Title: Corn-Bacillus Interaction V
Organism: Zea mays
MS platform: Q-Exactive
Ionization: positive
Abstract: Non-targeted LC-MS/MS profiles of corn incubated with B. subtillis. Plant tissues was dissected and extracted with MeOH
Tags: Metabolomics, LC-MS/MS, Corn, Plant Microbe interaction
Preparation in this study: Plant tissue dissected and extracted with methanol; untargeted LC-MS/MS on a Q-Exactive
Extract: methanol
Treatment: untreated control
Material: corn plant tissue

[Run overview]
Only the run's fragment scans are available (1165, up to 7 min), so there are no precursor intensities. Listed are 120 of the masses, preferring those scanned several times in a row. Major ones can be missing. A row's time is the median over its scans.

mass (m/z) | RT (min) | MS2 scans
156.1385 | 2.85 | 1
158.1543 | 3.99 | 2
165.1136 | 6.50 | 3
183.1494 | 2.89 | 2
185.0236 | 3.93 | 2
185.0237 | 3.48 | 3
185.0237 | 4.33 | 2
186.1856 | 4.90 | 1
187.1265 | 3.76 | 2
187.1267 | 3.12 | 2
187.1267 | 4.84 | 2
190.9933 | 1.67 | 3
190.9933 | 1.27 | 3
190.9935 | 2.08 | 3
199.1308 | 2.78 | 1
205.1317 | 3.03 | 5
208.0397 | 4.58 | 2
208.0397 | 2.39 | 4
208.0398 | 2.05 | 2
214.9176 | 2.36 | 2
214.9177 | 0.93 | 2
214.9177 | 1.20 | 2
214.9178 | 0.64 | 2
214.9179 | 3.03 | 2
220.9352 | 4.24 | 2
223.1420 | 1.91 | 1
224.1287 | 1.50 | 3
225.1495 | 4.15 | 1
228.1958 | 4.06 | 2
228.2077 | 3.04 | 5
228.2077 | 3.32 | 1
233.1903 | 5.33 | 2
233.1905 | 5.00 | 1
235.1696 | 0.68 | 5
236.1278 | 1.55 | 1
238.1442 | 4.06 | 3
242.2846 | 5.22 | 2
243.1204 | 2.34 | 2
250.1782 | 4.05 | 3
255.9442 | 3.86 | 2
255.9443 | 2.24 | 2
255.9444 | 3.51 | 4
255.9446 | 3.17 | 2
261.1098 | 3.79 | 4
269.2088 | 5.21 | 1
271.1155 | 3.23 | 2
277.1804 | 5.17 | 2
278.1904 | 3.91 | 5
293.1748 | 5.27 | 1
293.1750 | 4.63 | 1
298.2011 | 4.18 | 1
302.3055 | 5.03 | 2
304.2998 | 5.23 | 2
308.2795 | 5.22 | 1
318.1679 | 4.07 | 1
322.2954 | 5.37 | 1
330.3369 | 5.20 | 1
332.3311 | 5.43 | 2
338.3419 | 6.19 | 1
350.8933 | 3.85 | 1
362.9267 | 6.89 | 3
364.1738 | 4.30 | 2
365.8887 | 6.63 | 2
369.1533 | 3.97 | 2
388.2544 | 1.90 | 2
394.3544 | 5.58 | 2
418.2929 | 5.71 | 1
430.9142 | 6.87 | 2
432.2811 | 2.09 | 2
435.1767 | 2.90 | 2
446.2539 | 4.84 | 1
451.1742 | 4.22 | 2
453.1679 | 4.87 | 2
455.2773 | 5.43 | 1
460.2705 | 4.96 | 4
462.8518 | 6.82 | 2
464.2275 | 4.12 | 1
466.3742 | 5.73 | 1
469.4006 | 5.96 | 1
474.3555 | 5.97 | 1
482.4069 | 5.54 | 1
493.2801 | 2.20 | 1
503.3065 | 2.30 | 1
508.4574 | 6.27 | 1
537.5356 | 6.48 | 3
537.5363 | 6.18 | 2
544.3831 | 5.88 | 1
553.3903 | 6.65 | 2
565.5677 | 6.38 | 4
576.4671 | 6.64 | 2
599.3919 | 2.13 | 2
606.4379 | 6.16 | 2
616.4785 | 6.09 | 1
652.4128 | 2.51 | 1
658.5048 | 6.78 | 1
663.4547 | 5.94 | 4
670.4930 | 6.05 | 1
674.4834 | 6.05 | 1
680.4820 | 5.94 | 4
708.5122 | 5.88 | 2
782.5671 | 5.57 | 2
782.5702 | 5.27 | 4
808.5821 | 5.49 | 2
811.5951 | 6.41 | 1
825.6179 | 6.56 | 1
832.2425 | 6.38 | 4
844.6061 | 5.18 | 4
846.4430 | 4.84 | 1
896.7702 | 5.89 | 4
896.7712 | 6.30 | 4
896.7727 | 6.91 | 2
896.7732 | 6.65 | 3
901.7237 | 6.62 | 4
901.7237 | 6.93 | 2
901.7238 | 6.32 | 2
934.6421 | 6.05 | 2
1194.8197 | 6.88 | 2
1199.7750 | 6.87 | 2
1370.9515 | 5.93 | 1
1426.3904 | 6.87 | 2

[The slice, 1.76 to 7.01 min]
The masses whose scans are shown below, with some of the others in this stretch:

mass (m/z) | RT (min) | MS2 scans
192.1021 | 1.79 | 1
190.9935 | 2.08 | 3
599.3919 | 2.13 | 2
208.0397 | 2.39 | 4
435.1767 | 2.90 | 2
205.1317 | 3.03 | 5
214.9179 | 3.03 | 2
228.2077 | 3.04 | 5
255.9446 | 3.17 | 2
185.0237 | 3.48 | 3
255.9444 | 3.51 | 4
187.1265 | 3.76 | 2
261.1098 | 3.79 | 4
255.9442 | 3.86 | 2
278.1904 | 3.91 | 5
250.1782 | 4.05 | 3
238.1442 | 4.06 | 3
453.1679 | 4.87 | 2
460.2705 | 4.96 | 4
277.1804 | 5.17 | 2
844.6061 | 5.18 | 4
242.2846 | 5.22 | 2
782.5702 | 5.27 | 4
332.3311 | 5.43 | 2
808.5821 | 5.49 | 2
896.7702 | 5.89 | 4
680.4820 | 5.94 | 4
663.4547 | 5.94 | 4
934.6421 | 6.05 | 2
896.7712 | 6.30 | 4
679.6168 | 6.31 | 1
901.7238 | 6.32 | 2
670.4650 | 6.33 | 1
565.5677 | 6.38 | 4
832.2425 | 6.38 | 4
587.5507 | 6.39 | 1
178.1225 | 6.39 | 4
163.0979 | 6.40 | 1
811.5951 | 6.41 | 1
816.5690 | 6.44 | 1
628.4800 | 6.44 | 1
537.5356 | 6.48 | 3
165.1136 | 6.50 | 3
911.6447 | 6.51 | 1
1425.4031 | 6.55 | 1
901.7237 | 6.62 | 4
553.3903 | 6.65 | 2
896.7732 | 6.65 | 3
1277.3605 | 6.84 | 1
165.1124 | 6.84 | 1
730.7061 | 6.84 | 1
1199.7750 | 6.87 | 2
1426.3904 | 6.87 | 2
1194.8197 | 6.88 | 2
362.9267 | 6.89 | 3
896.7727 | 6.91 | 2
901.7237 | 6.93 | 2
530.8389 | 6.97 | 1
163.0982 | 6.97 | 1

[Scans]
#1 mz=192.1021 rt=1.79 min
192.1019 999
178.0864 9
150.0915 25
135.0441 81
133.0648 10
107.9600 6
Composition C11H14NO2+; not identified further.
Peak assignments: 192.1019 C11H14NO2+ precursor | 178.0864 C10H12NO2+ loss of CH2 | 150.0915 C9H12NO+ loss of C2H2O | 135.0441 C8H7O2+ loss of C3H7N | 133.0648 C9H9O+ loss of C2H5NO

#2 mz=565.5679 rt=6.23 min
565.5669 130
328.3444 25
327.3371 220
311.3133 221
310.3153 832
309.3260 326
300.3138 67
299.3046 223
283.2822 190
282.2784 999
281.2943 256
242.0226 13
Likely N-[2-(hexadecanoylamino)ethyl]octadecanamide, CCCCCCCCCCCCCCCCCC(=O)NCCNC(=O)CCCCCCCCCCCCCCC or a close isomer (C36H72N2O2, [M+H]+). Likely class: Fatty Acyls.
Peak assignments: 565.5669 C36H73N2O2+ precursor | 327.3371 C20H43N2O+ | 309.3260 C20H41N2+ | 299.3046 C18H39N2O+ | 282.2784 C18H36NO+ | 281.2943 C18H37N2+

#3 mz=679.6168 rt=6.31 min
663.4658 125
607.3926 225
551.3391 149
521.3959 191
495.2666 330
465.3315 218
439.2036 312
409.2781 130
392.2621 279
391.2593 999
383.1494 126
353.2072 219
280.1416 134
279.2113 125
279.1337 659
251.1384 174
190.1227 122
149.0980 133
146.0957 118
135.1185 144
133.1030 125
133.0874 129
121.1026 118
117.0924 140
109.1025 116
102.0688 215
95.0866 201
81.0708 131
Not annotated.

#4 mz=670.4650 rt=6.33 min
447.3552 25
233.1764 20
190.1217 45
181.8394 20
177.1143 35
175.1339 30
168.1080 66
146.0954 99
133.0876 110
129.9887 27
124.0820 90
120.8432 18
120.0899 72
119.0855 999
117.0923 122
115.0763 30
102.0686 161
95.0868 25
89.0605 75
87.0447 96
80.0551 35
Tentative composition C38H65NNaO7+. This ion alone may not settle the call.
Peak assignments: 119.0855 C9H11+ | 87.0447 C4H7O2+

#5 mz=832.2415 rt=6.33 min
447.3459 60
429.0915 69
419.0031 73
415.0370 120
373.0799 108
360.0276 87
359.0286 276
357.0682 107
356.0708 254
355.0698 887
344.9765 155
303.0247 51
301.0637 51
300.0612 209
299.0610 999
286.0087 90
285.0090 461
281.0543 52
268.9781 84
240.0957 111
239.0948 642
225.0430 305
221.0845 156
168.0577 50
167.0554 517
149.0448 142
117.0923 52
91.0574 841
Likely siloxane background ion.

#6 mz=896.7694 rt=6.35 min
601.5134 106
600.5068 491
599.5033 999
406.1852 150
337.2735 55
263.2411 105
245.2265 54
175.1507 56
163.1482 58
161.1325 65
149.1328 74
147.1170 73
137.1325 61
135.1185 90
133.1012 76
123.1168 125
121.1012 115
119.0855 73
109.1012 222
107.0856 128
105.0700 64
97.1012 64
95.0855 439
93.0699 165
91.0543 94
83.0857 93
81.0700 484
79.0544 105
triacylglycerol; TG 54:6; C57H98O6; [M+NH4]+.
Peak assignments: 599.5033 C39H67O4+ | 337.2735 C21H37O3+ | 245.2265 C18H29+ | 163.1482 C12H19+ | 161.1325 C12H17+ | 149.1328 C11H17+ | 147.1170 C11H15+ | 137.1325 C10H17+ | 133.1012 C10H13+ | 123.1168 C9H15+ | 121.1012 C9H13+ | 119.0855 C9H11+ | 109.1012 C8H13+ | 107.0856 C8H11+ | 105.0700 C8H9+ | 97.1012 C7H13+ | 95.0855 C7H11+ | 93.0699 C7H9+ | 91.0543 C7H7+ | 83.0857 C6H11+ | 81.0700 C6H9+ | 79.0544 C6H7+

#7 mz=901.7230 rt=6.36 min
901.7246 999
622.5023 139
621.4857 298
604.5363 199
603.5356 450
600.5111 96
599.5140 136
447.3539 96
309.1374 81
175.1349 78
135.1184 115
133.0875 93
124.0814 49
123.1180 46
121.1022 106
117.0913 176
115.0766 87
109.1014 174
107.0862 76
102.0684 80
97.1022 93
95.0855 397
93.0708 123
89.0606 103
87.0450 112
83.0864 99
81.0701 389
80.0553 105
Appears at about the same time as scan 6, and the two masses fit one molecule, C57H98O6, as [M+NH4]+ there and [M+Na]+ here. So this ion is probably C57H98NaO6+.
Peak assignments: 901.7246 C57H98NaO6+ precursor | 599.5140 C41H68NaO+ | 121.1022 C9H13+ | 117.0913 C6H13O2+ | 109.1014 C8H13+ | 107.0862 C8H11+ | 97.1022 C7H13+ | 95.0855 C7H11+ | 93.0708 C7H9+ | 87.0450 C4H7O2+ | 83.0864 C6H11+ | 81.0701 C6H9+

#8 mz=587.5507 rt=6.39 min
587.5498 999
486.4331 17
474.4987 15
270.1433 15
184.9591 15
Appears at about the same time as scan 2, and the two masses fit one molecule, C36H72N2O2, as [M+H]+ there and [M+Na]+ here. That would make the ion C36H72N2NaO2+.

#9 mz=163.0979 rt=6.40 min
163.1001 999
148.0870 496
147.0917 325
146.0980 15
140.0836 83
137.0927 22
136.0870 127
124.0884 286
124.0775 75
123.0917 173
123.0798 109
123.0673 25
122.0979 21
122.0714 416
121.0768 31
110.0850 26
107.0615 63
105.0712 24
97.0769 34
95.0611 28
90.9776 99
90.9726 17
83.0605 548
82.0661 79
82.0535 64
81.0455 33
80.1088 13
Neutral losses: HCN to 136.0870. Ranked ion formulas (unconfirmed): C8H11N4+ 0.73. Under C8H11N4+: peaks explained: 136.0870 C7H10N3+, 123.0917 C7H11N2+, 123.0673 C5H7N4+, 122.0714 C6H8N3+, 121.0768 C7H9N2+, 107.0615 C6H7N2+, 97.0769 C5H9N2+, 95.0611 C5H7N2+, 83.0605 C4H7N2+, 82.0661 C5H8N+, 81.0455 C4H5N2+.

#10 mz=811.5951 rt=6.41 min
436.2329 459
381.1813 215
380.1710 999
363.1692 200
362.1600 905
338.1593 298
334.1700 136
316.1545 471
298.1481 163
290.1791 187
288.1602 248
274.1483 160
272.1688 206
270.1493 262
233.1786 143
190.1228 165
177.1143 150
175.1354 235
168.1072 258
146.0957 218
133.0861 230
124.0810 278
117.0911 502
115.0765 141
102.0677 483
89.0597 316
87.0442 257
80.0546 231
Unassigned.

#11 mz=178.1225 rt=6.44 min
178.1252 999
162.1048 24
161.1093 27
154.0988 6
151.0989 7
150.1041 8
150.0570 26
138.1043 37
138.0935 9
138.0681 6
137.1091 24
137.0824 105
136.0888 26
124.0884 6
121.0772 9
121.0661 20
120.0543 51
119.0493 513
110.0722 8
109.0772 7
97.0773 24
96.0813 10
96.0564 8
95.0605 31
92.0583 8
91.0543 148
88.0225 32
Neutral losses: C3H9N to 119.0493. Ranked ion formulas (unconfirmed): C11H16NO+ 0.53. Top candidate: [M+H]+ of C11H15NO. Under C11H16NO+: assigned product ions: 119.0493 C8H7O+, 91.0543 C7H7+.

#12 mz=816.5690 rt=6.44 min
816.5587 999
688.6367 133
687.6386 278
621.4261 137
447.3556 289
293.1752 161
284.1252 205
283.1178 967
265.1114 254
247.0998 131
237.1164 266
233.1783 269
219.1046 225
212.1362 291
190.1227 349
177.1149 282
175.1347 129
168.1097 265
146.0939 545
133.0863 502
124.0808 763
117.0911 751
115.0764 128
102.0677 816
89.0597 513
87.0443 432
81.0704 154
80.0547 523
No confident match or formula.

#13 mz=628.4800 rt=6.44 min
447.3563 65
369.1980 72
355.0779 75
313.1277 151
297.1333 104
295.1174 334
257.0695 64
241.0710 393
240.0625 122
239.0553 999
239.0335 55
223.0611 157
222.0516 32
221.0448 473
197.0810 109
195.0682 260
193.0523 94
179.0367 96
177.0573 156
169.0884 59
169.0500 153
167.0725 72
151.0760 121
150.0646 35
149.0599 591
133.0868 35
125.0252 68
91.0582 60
Tentative composition C35H66NO8+.
Peak assignments: 313.1277 C15H21O7+ | 297.1333 C15H21O6+ | 295.1174 C15H19O6+ | 241.0710 C11H13O6+ | 240.0625 C11H12O6+• | 239.0553 C11H11O6+ | 223.0611 C11H11O5+ | 221.0448 C11H9O5+ | 197.0810 C10H13O4+ | 195.0682 C13H9NO+• | 177.0573 C13H7N+• | 169.0500 C8H9O4+ | 151.0760 C9H11O2+ | 149.0599 C9H9O2+

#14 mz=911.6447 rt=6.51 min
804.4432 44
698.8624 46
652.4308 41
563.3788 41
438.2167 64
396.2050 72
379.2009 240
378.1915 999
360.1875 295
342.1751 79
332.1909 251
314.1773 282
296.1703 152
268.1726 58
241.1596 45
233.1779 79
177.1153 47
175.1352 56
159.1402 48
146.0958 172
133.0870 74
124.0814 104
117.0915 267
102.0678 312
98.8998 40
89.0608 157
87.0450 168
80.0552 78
No annotation.

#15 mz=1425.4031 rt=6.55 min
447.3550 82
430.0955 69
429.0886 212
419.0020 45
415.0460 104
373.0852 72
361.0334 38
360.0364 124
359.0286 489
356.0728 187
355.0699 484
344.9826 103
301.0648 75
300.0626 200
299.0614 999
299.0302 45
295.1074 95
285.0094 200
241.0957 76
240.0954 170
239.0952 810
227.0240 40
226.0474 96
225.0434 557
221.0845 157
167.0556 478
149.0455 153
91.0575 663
Likely siloxane background ion.

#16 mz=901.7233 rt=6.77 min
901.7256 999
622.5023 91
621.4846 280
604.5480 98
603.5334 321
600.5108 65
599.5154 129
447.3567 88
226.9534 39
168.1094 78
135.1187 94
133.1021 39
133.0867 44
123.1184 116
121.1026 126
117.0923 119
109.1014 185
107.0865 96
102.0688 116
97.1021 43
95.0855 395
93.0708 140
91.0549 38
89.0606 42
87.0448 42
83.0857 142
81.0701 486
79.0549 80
Tentative composition C57H98NaO6+.
Peak assignments: 901.7256 C57H98NaO6+ precursor | 621.4846 C39H66NaO4+ | 599.5154 C41H68NaO+ | 133.1021 C10H13+ | 109.1014 C8H13+ | 107.0865 C8H11+ | 97.1021 C7H13+ | 95.0855 C7H11+ | 93.0708 C7H9+ | 91.0549 C7H7+ | 87.0448 C4H7O2+ | 83.0857 C6H11+ | 81.0701 C6H9+ | 79.0549 C6H7+

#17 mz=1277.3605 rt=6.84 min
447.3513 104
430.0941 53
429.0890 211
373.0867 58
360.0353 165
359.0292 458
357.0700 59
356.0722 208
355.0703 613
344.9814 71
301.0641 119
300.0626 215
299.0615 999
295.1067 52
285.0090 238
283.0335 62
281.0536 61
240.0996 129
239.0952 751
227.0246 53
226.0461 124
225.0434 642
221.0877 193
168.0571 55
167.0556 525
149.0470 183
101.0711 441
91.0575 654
Likely siloxane background ion.

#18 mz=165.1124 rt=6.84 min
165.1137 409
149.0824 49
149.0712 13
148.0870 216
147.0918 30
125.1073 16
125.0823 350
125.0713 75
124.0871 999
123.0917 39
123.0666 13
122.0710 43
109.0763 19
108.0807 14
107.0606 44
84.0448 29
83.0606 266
Neutral losses: NH3 to 148.0870.

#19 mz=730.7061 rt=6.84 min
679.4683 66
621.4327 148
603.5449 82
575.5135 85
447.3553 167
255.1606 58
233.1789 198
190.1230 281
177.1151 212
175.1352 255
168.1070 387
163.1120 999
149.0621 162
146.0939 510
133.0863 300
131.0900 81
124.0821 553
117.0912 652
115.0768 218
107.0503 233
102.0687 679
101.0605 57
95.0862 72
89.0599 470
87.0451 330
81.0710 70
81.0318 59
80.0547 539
No annotation.

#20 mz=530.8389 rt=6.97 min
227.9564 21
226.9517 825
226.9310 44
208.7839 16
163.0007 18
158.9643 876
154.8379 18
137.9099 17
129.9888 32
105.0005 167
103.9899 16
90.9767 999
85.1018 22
Reads as salt cluster ion (C5H9O12Cl2Na7K+).

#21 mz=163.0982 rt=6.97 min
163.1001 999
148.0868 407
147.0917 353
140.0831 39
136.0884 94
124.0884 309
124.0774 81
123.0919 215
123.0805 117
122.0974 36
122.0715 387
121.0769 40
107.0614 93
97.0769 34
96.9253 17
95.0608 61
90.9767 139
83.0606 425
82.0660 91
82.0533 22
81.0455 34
Neutral losses: HCN to 136.0884. Ranked ion formulas (unconfirmed): C8H11N4+ 0.30.

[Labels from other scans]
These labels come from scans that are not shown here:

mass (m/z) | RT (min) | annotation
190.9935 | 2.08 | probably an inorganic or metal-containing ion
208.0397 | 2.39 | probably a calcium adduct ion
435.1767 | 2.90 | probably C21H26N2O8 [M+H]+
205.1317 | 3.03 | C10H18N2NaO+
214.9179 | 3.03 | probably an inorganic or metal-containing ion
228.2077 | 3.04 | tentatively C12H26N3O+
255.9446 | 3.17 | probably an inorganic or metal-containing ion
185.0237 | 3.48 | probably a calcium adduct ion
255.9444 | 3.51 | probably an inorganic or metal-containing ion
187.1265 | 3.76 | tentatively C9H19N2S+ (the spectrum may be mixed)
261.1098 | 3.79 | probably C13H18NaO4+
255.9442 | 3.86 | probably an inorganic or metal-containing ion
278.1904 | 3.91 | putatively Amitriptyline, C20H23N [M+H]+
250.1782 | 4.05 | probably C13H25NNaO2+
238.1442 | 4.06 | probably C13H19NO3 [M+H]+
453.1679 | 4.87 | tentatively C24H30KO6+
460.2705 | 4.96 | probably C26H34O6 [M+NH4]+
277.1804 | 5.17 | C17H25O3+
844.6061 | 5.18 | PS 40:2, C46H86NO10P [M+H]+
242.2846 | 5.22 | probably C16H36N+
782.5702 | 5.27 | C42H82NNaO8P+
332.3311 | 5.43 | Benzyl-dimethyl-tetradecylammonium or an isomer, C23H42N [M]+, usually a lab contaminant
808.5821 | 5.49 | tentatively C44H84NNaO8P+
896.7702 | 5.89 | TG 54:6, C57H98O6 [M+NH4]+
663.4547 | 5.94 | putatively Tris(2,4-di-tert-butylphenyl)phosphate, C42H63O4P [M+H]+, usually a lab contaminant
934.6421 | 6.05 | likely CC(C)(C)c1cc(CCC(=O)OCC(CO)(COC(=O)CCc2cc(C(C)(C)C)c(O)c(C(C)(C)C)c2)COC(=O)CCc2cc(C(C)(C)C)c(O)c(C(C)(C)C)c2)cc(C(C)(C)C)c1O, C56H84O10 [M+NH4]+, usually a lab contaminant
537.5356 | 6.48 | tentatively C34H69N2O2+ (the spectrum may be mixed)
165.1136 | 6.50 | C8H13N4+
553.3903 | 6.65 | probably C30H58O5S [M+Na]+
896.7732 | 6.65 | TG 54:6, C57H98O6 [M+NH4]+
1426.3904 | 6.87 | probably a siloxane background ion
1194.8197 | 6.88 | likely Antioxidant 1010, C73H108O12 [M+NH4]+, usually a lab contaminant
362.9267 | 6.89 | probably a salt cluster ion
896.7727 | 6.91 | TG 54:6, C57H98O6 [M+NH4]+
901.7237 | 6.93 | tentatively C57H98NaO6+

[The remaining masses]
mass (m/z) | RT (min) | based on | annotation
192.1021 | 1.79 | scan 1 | C11H14NO2+
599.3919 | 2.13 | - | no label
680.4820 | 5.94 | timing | probably [M+NH4]+ of the molecule that gives 663.4547 (putatively Tris(2,4-di-tert-butylphenyl)phosphate), usually a lab contaminant
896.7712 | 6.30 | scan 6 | TG 54:6, C57H98O6 [M+NH4]+
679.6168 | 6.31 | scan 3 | no label
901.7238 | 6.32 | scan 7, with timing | probably [M+Na]+ of the molecule that gives 896.7712 (TG 54:6)
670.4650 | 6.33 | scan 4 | tentatively C38H65NNaO7+
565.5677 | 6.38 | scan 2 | likely N-[2-(hexadecanoylamino)ethyl]octadecanamide or an isomer, C36H72N2O2 [M+H]+, usually a lab contaminant
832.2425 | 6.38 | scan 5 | probably a siloxane background ion
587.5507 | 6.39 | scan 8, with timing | probably [M+Na]+ of the molecule that gives 565.5677 (likely N-[2-(hexadecanoylamino)ethyl]octadecanamide or an isomer), usually a lab contaminant
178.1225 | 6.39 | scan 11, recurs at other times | no label (perhaps background, or a peak's tail)
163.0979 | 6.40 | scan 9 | no label
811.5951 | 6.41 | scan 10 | no label
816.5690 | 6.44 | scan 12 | no label
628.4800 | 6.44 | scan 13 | tentatively C35H66NO8+
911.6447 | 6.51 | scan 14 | no label
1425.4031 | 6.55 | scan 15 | probably a siloxane background ion
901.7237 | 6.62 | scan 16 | tentatively C57H98NaO6+
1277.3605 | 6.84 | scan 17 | probably a siloxane background ion
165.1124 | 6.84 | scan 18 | no label
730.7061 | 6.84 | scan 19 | no label
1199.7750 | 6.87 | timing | probably [M+Na]+ of the molecule that gives 1194.8197 (likely Antioxidant 1010), usually a lab contaminant
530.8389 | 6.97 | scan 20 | probably a salt cluster ion
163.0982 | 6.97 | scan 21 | no label

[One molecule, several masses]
- At 5.94 min, 2 masses probably come from one molecule, putatively Tris(2,4-di-tert-butylphenyl)phosphate (C42H63O4P), usually a lab contaminant: 663.4547 [M+H]+ and 680.4820 [M+NH4]+.
- At 6.30 min, 2 masses probably come from one molecule, TG 54:6 (C57H98O6): 896.7712 [M+NH4]+ and 901.7238 [M+Na]+.
- At 6.38 min, 2 masses probably come from one molecule, likely N-[2-(hexadecanoylamino)ethyl]octadecanamide or an isomer (C36H72N2O2), usually a lab contaminant: 565.5677 [M+H]+ and 587.5507 [M+Na]+.
- At 6.88 min, 2 masses probably come from one molecule, likely Antioxidant 1010 (C73H108O12), usually a lab contaminant: 1194.8197 [M+NH4]+ and 1199.7750 [M+Na]+.